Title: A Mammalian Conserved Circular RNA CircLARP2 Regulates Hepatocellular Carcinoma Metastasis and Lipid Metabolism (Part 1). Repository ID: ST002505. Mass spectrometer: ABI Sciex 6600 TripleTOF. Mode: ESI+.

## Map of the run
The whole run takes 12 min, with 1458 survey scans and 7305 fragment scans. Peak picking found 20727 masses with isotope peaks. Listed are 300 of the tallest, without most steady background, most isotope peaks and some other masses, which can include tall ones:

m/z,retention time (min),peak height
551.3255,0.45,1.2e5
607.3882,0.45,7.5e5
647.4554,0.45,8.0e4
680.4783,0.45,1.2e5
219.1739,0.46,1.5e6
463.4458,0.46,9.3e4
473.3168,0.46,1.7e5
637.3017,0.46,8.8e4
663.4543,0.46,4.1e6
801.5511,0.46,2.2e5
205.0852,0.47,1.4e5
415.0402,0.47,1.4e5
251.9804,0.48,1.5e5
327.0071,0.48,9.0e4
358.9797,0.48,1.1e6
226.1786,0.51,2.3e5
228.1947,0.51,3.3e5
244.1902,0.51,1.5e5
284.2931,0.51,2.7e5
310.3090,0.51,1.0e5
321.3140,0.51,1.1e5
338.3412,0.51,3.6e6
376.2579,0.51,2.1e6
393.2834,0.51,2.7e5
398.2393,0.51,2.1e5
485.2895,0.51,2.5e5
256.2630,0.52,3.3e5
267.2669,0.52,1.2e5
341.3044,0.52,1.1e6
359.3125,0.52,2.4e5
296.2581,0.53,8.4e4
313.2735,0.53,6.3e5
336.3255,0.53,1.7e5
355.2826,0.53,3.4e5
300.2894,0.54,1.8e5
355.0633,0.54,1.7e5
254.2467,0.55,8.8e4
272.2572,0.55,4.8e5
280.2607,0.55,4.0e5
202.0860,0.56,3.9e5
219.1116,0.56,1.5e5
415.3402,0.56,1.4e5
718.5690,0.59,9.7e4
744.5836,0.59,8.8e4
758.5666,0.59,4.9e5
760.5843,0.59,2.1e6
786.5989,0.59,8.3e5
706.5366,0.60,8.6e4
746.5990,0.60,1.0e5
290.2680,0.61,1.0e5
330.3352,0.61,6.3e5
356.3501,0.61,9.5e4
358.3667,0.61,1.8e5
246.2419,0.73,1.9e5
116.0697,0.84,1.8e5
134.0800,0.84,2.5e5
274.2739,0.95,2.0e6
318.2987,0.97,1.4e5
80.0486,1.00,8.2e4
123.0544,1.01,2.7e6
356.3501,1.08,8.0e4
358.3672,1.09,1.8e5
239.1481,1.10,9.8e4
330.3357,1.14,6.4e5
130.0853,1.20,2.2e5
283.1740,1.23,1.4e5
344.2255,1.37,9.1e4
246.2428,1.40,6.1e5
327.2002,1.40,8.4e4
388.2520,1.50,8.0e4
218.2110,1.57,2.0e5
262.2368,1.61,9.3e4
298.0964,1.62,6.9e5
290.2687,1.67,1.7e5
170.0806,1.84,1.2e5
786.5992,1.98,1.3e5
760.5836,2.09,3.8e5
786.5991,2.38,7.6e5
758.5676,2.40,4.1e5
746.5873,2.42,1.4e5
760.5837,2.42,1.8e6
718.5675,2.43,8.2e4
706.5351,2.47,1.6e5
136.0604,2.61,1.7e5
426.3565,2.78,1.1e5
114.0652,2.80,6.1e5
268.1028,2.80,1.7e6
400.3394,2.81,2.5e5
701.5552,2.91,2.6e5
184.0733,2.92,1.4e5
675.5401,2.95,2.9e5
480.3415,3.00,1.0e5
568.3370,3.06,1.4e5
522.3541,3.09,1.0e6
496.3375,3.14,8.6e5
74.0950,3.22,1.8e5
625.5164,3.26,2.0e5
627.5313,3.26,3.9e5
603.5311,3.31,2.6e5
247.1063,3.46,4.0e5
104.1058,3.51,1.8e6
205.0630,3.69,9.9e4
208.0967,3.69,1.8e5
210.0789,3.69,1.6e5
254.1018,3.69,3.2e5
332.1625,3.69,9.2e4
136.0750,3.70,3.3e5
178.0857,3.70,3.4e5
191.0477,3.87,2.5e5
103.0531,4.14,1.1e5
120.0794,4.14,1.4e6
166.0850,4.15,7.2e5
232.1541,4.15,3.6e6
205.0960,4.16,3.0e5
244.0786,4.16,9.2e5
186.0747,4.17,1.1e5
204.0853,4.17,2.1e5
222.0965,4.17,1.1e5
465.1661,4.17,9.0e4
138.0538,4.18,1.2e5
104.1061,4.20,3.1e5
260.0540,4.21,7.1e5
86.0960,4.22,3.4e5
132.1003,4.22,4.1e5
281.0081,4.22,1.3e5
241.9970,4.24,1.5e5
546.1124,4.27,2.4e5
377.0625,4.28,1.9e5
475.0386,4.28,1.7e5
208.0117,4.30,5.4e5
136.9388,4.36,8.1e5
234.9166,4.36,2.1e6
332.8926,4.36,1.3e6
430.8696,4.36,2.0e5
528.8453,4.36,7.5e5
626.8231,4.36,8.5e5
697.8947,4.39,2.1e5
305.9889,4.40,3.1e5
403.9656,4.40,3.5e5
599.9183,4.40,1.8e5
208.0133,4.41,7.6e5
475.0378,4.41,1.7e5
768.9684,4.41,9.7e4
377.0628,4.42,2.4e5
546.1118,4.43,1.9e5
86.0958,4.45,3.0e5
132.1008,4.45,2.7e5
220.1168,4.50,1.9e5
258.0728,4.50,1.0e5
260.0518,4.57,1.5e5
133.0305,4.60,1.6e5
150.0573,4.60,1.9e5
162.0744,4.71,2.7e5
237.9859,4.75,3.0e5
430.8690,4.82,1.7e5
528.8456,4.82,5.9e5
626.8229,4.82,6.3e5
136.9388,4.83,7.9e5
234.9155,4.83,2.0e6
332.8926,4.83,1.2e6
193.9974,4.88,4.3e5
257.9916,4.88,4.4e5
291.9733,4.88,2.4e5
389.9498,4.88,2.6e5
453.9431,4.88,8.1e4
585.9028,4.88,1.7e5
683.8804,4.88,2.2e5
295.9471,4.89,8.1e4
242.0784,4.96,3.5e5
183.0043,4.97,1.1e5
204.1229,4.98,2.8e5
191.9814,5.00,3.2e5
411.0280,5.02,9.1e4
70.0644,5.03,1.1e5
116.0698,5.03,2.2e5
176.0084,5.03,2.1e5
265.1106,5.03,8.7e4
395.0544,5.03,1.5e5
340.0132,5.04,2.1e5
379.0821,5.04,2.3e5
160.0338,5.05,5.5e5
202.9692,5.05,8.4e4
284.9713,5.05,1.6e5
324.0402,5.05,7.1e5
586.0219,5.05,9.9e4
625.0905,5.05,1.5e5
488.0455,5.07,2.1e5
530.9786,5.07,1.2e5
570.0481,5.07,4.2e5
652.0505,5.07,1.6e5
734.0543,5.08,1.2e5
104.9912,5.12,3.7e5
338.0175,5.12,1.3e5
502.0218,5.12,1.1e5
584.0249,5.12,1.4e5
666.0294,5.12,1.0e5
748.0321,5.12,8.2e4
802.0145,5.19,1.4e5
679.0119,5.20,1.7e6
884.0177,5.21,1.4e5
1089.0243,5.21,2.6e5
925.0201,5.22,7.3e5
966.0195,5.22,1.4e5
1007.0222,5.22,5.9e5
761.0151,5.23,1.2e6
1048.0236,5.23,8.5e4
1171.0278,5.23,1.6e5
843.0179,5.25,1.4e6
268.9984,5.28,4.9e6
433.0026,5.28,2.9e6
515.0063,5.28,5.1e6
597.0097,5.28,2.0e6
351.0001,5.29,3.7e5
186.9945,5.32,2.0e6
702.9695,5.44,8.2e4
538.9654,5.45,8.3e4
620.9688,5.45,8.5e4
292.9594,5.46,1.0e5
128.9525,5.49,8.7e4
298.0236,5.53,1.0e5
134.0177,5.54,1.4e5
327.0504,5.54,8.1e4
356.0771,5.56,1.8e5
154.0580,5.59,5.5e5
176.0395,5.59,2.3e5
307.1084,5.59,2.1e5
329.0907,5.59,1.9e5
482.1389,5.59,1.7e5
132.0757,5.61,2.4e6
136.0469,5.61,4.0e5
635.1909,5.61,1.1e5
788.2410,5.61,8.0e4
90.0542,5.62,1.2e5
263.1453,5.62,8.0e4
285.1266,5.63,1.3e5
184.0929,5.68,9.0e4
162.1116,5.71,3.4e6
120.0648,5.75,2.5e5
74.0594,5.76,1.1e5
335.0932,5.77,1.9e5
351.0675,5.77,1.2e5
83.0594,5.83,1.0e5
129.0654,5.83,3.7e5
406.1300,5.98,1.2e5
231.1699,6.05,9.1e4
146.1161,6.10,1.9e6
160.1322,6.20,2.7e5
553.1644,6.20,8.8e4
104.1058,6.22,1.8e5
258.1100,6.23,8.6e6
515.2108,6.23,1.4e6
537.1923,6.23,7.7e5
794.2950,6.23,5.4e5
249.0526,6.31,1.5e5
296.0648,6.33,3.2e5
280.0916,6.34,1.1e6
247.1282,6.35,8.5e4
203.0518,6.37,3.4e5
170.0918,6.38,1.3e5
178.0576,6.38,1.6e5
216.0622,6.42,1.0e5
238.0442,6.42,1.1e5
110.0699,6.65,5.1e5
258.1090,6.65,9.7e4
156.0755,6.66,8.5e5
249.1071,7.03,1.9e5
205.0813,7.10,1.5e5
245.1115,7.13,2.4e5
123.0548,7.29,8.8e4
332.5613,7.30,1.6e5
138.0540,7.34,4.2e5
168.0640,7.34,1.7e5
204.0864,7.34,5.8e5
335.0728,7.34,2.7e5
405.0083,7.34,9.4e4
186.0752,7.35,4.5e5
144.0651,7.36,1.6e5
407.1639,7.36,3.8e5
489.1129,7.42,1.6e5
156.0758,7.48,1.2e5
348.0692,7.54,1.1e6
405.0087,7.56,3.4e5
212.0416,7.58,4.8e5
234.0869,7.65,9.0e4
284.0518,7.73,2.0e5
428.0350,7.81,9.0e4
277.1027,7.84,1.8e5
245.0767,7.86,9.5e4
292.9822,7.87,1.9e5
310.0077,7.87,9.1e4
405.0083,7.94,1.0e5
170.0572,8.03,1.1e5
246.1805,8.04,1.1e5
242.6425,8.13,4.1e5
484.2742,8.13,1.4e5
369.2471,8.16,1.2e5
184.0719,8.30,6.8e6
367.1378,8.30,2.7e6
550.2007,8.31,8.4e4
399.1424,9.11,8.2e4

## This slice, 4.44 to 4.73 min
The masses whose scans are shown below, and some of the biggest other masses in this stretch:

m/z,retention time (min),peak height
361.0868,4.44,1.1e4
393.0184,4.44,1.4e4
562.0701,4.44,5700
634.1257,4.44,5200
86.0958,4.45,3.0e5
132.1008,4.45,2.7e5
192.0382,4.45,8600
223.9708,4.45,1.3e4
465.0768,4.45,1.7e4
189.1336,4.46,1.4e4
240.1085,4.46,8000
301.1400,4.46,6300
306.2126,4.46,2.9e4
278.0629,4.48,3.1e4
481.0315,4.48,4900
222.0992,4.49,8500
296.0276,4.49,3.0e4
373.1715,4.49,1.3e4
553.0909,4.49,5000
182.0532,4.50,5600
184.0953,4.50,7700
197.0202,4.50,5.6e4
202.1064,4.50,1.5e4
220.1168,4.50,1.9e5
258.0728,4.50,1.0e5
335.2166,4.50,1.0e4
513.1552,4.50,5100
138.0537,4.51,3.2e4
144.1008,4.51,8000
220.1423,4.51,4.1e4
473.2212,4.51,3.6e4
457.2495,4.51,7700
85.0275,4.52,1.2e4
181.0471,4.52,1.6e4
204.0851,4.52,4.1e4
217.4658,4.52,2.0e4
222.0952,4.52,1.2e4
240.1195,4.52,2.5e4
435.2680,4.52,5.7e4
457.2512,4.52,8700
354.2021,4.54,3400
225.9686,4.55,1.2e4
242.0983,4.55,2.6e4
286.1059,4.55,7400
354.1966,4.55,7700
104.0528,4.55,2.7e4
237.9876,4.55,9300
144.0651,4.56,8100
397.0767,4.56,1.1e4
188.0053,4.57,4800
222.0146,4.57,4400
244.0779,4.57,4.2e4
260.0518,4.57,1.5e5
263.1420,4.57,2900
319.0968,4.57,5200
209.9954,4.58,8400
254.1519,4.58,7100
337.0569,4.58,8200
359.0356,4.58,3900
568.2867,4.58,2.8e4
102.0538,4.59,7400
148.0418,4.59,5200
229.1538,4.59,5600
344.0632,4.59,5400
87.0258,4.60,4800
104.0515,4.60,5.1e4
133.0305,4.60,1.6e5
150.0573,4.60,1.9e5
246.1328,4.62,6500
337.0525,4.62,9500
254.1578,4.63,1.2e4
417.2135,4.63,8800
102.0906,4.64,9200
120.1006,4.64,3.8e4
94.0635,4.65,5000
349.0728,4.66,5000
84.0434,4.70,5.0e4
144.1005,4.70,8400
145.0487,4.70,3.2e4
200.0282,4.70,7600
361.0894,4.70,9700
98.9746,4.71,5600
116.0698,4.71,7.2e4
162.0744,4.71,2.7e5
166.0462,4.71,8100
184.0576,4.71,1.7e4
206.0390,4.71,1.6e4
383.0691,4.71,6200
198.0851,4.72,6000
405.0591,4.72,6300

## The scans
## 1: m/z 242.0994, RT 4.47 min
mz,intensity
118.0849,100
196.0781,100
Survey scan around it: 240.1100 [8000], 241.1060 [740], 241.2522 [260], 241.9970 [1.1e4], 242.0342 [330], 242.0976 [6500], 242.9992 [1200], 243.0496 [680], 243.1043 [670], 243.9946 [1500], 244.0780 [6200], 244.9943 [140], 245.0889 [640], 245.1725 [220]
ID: Tentatively pantothenic acid, CC(C)(CO)C(O)C(=O)NCCC(=O)O (C9H17NO5, [M+Na]+). Another ion of the same compound would help confirm this. The spectrum may be mixed.
Peak assignments:
118.0849 C5H12NO2+

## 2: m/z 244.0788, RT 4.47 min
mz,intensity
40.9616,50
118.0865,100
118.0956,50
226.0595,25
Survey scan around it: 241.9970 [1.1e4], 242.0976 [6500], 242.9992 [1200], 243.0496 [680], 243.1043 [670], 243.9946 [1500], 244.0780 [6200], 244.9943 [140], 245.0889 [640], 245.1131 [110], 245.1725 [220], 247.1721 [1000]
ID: Composition C8H15NNaO6+; not identified further. Another ion of the same compound would help confirm this. Much of the strong signal is not assigned to this ion.

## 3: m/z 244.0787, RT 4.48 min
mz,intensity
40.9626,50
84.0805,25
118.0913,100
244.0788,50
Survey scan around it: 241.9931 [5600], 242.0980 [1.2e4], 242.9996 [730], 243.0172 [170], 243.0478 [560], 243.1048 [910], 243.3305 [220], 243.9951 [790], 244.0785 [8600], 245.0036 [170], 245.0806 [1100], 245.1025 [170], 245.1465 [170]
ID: Composition C8H15NNaO6+; not identified further. Another ion of the same compound would help confirm this. Much of the strong signal is not assigned to this ion.

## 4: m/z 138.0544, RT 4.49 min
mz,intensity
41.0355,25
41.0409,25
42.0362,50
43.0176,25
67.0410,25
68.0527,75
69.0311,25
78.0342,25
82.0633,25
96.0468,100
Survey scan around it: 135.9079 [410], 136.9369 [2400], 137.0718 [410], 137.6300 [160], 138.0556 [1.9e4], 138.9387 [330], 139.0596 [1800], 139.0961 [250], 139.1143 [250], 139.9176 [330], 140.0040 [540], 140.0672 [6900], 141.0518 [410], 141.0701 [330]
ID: Composition C7H8NO2+; not identified further. May be an in-source fragment. Much of the strong signal is not assigned to this ion.

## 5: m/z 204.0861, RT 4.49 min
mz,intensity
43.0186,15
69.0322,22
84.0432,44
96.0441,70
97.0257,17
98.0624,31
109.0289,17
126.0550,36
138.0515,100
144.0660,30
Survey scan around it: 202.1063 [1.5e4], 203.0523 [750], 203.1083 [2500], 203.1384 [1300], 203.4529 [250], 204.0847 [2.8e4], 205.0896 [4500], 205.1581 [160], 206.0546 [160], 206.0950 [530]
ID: Level 2: N-acetylglucosamine | C8H15NO6 | [M+H-H2O]+ | CC(=O)NC1C(O)OC(CO)C(O)C1O The spectrum does not separate it from N-Acetyl-D-Mannosamine (CC(=O)NC(C=O)C(O)C(O)C(O)CO). Compound class: Organic oxygen compounds / Organooxygen compounds.
Peak assignments:
144.0660 C6H10NO3+
126.0550 C6H8NO2+
109.0289 C6H5O2+
96.0441 C5H6NO+
84.0432 C4H6NO+
69.0322 C4H5O+
43.0186 C2H3O+

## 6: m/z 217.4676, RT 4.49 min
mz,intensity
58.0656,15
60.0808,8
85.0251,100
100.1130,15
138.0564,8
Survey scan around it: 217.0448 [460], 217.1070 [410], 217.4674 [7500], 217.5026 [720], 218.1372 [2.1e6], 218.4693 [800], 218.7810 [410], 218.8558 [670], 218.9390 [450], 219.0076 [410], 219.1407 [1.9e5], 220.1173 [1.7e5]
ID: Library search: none. No confident formula. The spectrum may be mixed.

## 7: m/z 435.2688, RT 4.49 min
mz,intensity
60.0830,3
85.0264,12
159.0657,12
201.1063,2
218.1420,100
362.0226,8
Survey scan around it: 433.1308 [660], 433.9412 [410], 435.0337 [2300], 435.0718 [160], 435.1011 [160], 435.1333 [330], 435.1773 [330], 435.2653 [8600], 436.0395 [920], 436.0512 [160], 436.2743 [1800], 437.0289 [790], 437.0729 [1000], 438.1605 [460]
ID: Composition C20H39N2O8+; not identified further. Likely class: Fatty Acyls.
Peak assignments:
159.0657 C7H11O4+

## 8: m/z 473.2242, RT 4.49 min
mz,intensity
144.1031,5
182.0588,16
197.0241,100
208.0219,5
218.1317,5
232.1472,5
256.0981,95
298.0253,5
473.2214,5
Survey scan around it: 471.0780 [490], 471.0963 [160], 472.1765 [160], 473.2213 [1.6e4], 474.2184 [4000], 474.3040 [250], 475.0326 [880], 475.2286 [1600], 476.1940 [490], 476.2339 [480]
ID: Elutes with scan 7, and the two masses fit one molecule, C20H38N2O8, as [M+H]+ there and [M+K]+ here. So this ion is probably C20H38KN2O8+.
Peak assignments:
473.2214 C20H38KN2O8+ precursor
256.0981 C15H14NO3+
232.1472 C13H23KN+
218.1317 C12H21KN+

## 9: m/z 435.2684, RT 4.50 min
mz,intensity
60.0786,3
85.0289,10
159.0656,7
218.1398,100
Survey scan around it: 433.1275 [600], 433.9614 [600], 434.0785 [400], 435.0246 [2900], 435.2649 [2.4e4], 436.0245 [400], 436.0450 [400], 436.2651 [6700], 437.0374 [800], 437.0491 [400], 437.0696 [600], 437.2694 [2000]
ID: Composition C20H39N2O8+; not identified further. Likely class: Fatty Acyls.
Peak assignments:
218.1398 C10H20NO4+
159.0656 C7H11O4+
85.0289 C4H5O2+

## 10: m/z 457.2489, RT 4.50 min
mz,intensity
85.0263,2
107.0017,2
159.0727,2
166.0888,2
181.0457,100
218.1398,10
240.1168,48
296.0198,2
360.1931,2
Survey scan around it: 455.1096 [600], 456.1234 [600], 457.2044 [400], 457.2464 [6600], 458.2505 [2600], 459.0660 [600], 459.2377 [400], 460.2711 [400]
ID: Composition C20H38N2NaO8+; not identified further. Another ion of the same compound would help confirm this.
Peak assignments:
218.1398 C10H20NO4+

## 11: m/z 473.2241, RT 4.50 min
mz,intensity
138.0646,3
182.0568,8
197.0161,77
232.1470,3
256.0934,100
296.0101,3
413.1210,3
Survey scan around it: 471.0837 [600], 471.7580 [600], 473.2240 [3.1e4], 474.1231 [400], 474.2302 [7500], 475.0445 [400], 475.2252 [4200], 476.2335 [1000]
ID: Elutes with scan 7, and together they fit one molecule, C20H38N2O8, as [M+H]+ there and [M+K]+ here. The ion is then C20H38KN2O8+.
Peak assignments:
256.0934 C10H19KNO4+
182.0568 C7H13KNO2+

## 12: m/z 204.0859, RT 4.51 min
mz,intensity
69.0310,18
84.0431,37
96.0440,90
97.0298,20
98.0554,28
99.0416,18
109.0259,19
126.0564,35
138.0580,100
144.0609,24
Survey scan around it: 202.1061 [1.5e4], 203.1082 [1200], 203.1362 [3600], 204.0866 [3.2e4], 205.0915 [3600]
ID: N-acetylglucosamine, C8H15NO6, [M+H-H2O]+, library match (level 2). SMILES C1(O)OC(CO)C(O)C(O)C1NC(C)=O Alternative with the same formula: N-Acetyl-D-Mannosamine (CC(=O)NC(C=O)C(O)C(O)C(O)CO). Compound class: Organic oxygen compounds / Organooxygen compounds.
Peak assignments:
96.0440 C5H6NO+
84.0431 C4H6NO+

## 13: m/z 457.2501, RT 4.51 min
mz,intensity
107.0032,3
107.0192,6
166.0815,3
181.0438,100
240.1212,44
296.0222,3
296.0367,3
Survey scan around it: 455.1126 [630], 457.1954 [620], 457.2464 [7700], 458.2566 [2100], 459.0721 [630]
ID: Composition C20H38N2NaO8+; not identified further. Another ion of the same compound would help confirm this.
Peak assignments:
181.0438 C4H9N2O6+

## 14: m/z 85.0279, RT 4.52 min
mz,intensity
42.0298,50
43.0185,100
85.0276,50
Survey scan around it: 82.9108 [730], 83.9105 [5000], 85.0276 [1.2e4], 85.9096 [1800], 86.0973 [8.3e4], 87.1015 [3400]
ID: Ion formula probably C4H5O2+. May be an in-source fragment.
Peak assignments:
85.0276 C4H5O2+ precursor
43.0185 C2H3O+

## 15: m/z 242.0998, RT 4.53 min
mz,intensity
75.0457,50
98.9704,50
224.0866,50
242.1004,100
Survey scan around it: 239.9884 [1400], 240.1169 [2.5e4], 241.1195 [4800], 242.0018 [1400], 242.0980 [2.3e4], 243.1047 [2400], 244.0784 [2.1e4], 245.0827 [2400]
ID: Ion formula probably C9H17NNaO5+. This scan alone may not settle the call.

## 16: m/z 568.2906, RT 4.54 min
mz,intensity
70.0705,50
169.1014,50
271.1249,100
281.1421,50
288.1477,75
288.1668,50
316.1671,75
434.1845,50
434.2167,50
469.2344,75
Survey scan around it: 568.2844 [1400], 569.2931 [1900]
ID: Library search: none. No confident formula. Fragments with one fitting formula: 169.1014 C13H13+.

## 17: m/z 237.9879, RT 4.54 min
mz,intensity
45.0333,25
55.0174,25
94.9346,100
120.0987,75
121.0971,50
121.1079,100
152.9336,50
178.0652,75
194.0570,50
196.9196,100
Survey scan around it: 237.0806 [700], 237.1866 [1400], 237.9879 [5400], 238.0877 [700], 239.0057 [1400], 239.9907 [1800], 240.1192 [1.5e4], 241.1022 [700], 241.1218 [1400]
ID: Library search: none. No confident formula.

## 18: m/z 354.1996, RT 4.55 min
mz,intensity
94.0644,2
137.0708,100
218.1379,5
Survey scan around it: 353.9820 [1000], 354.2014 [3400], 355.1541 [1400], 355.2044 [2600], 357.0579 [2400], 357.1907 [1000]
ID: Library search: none. No confident formula.

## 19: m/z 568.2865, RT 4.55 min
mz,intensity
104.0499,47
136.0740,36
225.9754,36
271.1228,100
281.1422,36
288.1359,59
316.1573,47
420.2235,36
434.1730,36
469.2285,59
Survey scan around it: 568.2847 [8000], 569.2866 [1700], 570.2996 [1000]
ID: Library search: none. No confident formula. Fragments with one fitting formula: 104.0499 C7H6N+.

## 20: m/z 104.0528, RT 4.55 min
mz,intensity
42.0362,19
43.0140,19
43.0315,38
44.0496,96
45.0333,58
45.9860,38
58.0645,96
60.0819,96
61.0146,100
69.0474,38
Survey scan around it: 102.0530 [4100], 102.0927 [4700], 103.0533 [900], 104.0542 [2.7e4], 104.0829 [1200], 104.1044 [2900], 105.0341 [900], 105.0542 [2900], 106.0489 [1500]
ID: Ion formula probably C4H10NS+. The call may need more than this one scan.
Chance of each structure for C4H9NS [M+H]+:
Thiomorpholine, C1CSCCN1: 0.23
2-methyl-1,3-thiazolidine, CC1NCCS1: 0.03
none of these: 0.74
Peak assignments:
60.0819 C3H10N+
58.0645 C3H8N+
44.0496 C2H6N+

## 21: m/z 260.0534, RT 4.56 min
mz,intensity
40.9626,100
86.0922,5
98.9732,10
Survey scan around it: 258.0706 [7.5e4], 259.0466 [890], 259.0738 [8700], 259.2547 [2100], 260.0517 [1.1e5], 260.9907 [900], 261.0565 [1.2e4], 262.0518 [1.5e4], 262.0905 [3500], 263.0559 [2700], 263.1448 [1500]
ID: Ion formula probably C8H15KNO6+. Another ion of the same compound would help confirm this. Much of the strong signal is not assigned to this ion.

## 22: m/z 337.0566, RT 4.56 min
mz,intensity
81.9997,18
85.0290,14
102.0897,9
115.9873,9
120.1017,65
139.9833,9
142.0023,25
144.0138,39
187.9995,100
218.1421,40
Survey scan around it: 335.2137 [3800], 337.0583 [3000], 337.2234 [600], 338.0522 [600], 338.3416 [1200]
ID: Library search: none. No confident formula. Fragments with one fitting formula: 120.1017 C5H14NO2+, 85.0290 C4H5O2+.

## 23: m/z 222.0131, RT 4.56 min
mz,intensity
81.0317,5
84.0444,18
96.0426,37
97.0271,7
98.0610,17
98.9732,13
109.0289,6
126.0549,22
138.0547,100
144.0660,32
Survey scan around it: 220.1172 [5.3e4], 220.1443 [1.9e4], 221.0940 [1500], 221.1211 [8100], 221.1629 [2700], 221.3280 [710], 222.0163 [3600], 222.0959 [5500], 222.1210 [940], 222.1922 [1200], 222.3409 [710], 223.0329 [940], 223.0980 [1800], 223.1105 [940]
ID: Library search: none. No confident formula.

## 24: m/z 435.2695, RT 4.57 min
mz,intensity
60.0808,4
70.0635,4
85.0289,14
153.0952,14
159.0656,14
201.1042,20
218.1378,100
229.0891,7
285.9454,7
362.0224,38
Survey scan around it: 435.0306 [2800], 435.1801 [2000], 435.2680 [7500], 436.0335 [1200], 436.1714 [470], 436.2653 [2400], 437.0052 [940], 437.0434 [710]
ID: Composition C20H39N2O8+; not identified further. This scan alone may not settle the call.
Peak assignments:
218.1378 C10H20NO4+
159.0656 C7H11O4+
85.0289 C4H5O2+

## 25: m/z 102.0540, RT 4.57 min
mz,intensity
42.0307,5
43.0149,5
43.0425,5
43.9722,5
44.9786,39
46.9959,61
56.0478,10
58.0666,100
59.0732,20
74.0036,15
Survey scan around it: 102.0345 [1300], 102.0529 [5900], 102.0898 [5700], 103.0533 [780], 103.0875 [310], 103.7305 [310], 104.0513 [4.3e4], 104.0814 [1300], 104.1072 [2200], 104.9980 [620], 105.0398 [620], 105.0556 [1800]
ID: Ion formula probably C4H8NO2+. Another ion of the same compound would help confirm this. Much of the strong signal is not assigned to this ion. The spectrum may be mixed.

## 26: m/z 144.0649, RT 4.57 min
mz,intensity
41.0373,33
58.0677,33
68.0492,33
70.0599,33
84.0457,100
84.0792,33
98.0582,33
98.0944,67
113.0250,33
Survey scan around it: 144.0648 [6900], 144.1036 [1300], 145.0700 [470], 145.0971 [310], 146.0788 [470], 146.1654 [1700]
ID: Ion formula probably C6H10NO3+. This scan alone may not settle the call.

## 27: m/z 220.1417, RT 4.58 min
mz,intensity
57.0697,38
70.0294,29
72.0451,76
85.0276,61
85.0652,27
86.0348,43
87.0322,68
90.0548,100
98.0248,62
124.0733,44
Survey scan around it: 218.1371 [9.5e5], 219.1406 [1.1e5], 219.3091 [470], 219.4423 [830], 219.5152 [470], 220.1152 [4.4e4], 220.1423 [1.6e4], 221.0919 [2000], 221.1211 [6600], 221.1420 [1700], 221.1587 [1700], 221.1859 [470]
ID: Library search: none. No confident formula. Fragments with one fitting formula: 72.0451 C3H6NO+, 70.0294 C3H4NO+, 57.0697 C4H9+. The spectrum may be mixed.

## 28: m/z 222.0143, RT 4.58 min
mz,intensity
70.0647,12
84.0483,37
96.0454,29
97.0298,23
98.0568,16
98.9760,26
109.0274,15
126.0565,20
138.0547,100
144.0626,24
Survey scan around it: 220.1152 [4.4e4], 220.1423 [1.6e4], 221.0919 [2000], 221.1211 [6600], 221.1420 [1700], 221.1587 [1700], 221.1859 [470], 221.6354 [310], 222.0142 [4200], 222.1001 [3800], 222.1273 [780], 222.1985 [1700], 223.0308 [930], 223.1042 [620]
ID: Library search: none. No confident formula. Fragments with one fitting formula: 70.0647 C4H8N+. The spectrum may be mixed.

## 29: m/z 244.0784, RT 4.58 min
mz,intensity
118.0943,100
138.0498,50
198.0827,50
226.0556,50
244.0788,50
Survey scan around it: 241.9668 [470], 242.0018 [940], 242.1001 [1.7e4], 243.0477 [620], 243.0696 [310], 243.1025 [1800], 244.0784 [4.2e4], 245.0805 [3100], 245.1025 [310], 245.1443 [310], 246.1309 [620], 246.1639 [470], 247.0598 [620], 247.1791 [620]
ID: Appears at about the same time as scan 21, and the two masses fit one molecule, C8H15NO6, as [M+K]+ there and [M+Na]+ here. So this ion is probably C8H15NNaO6+.

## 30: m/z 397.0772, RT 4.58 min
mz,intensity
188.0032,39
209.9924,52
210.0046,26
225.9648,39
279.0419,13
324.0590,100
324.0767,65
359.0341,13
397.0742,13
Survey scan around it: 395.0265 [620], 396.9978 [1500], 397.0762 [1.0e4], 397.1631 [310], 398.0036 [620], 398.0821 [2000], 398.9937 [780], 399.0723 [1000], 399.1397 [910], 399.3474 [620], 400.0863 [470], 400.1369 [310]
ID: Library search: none. No confident formula.

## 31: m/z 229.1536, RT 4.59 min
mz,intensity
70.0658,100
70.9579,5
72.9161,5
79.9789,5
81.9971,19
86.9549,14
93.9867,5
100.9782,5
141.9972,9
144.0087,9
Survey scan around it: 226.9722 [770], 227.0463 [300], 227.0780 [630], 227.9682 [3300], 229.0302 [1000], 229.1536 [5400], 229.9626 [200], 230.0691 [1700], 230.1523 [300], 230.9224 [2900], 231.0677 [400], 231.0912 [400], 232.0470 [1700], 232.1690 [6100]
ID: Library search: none. Candidate ion formulas, none certain: C11H21N2O3+, score 0.12. Fragments with one fitting formula: 70.0658 C4H8N+.

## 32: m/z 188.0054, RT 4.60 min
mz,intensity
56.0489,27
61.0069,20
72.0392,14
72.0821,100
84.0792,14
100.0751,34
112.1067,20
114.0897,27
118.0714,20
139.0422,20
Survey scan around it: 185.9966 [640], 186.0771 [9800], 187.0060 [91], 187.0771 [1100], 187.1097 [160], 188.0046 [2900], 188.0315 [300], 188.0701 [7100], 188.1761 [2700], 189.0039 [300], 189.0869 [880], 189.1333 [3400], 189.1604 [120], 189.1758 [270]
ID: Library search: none. No confident formula. The spectrum may be mixed.

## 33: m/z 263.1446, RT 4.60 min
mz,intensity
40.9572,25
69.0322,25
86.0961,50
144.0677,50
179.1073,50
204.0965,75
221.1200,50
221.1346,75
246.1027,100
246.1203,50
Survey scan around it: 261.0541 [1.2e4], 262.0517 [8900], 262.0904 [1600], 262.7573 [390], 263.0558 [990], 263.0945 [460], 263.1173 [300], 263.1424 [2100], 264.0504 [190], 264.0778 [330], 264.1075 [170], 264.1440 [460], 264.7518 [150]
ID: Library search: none. No confident formula. Mass differences fit C2H2O to 221.1346. The spectrum may be mixed.

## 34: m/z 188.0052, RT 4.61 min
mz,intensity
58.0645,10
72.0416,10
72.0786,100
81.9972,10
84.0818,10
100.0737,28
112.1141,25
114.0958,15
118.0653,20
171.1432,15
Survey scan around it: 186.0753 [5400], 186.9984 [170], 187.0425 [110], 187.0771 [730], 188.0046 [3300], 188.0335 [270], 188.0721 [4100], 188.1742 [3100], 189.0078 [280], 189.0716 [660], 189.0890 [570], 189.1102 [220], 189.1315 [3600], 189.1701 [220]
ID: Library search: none. No confident formula. The spectrum may be mixed.

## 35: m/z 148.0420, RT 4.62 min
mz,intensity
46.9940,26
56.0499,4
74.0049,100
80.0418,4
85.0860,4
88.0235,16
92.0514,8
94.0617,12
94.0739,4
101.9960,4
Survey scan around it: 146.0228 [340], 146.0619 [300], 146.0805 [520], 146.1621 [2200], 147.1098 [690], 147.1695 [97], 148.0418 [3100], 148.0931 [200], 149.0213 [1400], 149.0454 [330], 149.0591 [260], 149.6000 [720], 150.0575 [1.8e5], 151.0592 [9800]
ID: Ion C5H10NO2S+, likely [M+H]+ of C5H9NO2S; structure open. Likely class: Carboxylic acids and derivatives.
Peak assignments:
92.0514 C3H10NS+
74.0049 C2H4NS+
56.0499 C3H6N+
46.9940 CH3S+

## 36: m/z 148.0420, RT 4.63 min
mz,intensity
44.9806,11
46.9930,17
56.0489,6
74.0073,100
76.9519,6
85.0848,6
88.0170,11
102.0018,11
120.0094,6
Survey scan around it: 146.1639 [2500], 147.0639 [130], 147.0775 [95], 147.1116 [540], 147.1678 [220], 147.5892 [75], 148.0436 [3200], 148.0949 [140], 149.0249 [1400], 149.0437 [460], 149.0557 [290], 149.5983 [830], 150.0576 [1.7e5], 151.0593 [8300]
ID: Ion formula probably C5H10NO2S+. The call may need more than this one scan.

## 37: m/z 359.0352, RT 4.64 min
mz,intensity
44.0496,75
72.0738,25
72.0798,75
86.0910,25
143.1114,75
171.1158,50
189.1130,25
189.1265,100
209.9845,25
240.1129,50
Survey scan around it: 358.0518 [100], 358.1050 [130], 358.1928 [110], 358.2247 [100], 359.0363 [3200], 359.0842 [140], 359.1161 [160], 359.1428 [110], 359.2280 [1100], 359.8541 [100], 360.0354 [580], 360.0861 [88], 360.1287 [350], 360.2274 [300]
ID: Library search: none. No confident formula. Fragments with one fitting formula: 72.0798 C4H10N+, 44.0496 C2H6N+.

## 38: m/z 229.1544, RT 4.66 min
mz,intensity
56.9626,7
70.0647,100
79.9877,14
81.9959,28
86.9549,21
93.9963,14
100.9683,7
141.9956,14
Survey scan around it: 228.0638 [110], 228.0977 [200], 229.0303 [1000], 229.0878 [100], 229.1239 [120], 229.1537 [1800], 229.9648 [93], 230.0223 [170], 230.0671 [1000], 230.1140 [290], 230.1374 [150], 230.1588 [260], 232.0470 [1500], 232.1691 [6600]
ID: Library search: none. Candidate ion formulas, none certain: C11H21N2O3+, score 0.25. Fragments with one fitting formula: 70.0647 C4H8N+.

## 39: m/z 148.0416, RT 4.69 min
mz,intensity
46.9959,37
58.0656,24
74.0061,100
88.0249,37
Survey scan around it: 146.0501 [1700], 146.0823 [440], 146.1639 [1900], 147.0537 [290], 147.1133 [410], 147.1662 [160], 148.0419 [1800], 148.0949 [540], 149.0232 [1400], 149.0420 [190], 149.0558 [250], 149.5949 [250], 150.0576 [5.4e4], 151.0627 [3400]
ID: Ion C5H10NO2S+, likely [M+H]+ of C5H9NO2S; structure open. Likely class: Carboxylic acids and derivatives. This scan alone may not settle the call.
Peak assignments:
74.0061 C2H4NS+
58.0656 C3H8N+
46.9959 CH3S+

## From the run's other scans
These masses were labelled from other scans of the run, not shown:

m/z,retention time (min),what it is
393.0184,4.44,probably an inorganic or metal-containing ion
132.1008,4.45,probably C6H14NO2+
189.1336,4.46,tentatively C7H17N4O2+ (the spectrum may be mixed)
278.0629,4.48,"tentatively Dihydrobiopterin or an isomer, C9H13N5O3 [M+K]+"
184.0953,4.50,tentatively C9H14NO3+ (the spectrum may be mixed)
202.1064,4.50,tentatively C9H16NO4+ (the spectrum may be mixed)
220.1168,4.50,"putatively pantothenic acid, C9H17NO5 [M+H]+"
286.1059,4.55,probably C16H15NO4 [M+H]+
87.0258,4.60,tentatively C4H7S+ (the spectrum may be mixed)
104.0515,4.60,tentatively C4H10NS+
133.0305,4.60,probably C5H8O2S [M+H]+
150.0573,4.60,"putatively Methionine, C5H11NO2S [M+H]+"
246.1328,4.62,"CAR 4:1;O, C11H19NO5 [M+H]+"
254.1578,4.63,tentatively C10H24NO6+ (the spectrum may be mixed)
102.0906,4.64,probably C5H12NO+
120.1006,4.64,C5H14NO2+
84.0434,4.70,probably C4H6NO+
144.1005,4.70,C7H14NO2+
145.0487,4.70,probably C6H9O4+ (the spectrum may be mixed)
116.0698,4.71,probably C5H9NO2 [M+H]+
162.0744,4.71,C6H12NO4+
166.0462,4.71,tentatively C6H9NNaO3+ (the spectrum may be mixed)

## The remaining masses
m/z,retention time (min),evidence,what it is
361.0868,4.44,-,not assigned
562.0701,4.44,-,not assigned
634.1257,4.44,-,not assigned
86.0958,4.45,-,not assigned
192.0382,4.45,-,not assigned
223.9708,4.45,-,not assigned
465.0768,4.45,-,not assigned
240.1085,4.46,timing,probably [M+H]+ of the molecule that gives 278.0629 (tentatively Dihydrobiopterin or an isomer)
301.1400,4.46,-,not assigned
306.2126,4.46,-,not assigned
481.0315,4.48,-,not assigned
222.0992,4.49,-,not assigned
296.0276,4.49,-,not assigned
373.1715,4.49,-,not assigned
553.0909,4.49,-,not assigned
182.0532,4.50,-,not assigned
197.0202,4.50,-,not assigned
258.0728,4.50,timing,probably [M+K]+ of the molecule that gives 220.1168 (putatively pantothenic acid)
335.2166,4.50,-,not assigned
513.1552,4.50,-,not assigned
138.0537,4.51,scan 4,probably C7H8NO2+ (the spectrum may be mixed)
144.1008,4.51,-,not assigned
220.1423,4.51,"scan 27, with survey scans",probably an isotope peak of 218.1379
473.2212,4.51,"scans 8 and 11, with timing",probably [M+K]+ of the molecule that gives 435.2680 (C20H38N2O8)
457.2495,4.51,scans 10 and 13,probably C20H38N2NaO8+
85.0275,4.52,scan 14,tentatively C4H5O2+
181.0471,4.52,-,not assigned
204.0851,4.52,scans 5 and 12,"putatively N-acetylglucosamine or an isomer, C8H15NO6 [M+H-H2O]+"
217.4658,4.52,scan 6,not assigned
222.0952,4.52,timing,probably [M+H]+ of the molecule that gives 204.0851 (putatively N-acetylglucosamine or an isomer)
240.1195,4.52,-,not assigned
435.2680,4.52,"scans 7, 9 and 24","C20H39N2O8+, which with 457.2512 and 473.2212 fits [M+H]+ of C20H38N2O8"
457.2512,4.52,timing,probably [M+Na]+ of the molecule that gives 435.2680 (C20H38N2O8)
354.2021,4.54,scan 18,not assigned
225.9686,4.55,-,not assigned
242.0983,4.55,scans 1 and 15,"tentatively pantothenic acid, C9H17NO5 [M+Na]+ (the spectrum may be mixed)"
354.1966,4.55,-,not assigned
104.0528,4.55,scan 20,tentatively C4H10NS+
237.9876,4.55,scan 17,not assigned
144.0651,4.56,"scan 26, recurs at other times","tentatively C6H10NO3+ (perhaps background, or a peak's tail)"
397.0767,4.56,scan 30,not assigned
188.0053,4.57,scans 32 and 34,not assigned
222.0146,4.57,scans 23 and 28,not assigned
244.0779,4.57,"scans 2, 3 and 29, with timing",probably [M+Na]+ of the molecule that gives 260.0518 (tentatively C8H15NO6)
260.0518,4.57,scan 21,"tentatively C8H15KNO6+ (the spectrum may be mixed), which with 244.0779 fits [M+K]+ of C8H15NO6"
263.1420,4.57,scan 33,not assigned
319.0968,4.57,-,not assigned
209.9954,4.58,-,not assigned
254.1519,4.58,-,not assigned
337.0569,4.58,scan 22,not assigned
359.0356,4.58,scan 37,not assigned
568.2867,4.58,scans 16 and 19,not assigned
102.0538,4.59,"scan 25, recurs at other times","tentatively C4H8NO2+ (the spectrum may be mixed) (perhaps background, or a peak's tail)"
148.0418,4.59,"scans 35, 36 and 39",probably C5H9NO2S [M+H]+
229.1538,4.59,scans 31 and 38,not assigned
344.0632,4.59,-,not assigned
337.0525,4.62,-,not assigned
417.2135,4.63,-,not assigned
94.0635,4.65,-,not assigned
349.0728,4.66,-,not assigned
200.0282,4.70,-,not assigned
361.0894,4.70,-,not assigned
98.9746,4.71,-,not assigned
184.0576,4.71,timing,probably [M+Na]+ of the molecule that gives 162.0744 (C6H11NO4)
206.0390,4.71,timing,probably [M+2Na-H]+ of the molecule that gives 162.0744 (C6H11NO4)
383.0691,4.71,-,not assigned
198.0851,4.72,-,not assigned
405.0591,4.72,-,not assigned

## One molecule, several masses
- At 4.48 min, 2 masses probably come from one molecule, tentatively Dihydrobiopterin or an isomer (C9H13N5O3): 278.0629 [M+K]+ and 240.1085 [M+H]+.
- At 4.50 min, 2 masses probably come from one molecule, putatively pantothenic acid (C9H17NO5): 220.1168 [M+H]+ and 258.0728 [M+K]+.
- At 4.52 min, 2 masses probably come from one molecule, putatively N-acetylglucosamine or an isomer (C8H15NO6): 204.0851 [M+H-H2O]+ and 222.0952 [M+H]+.
- At 4.52 min, 3 masses probably come from one molecule, C20H38N2O8: 435.2680 [M+H]+, 457.2512 [M+Na]+ and 473.2212 [M+K]+.
- At 4.57 min, 2 masses probably come from one molecule, C8H15NO6: 260.0518 [M+K]+ and 244.0779 [M+Na]+.
- At 4.71 min, 3 masses probably come from one molecule, C6H11NO4: 162.0744 [M+H]+, 184.0576 [M+Na]+ and 206.0390 [M+2Na-H]+.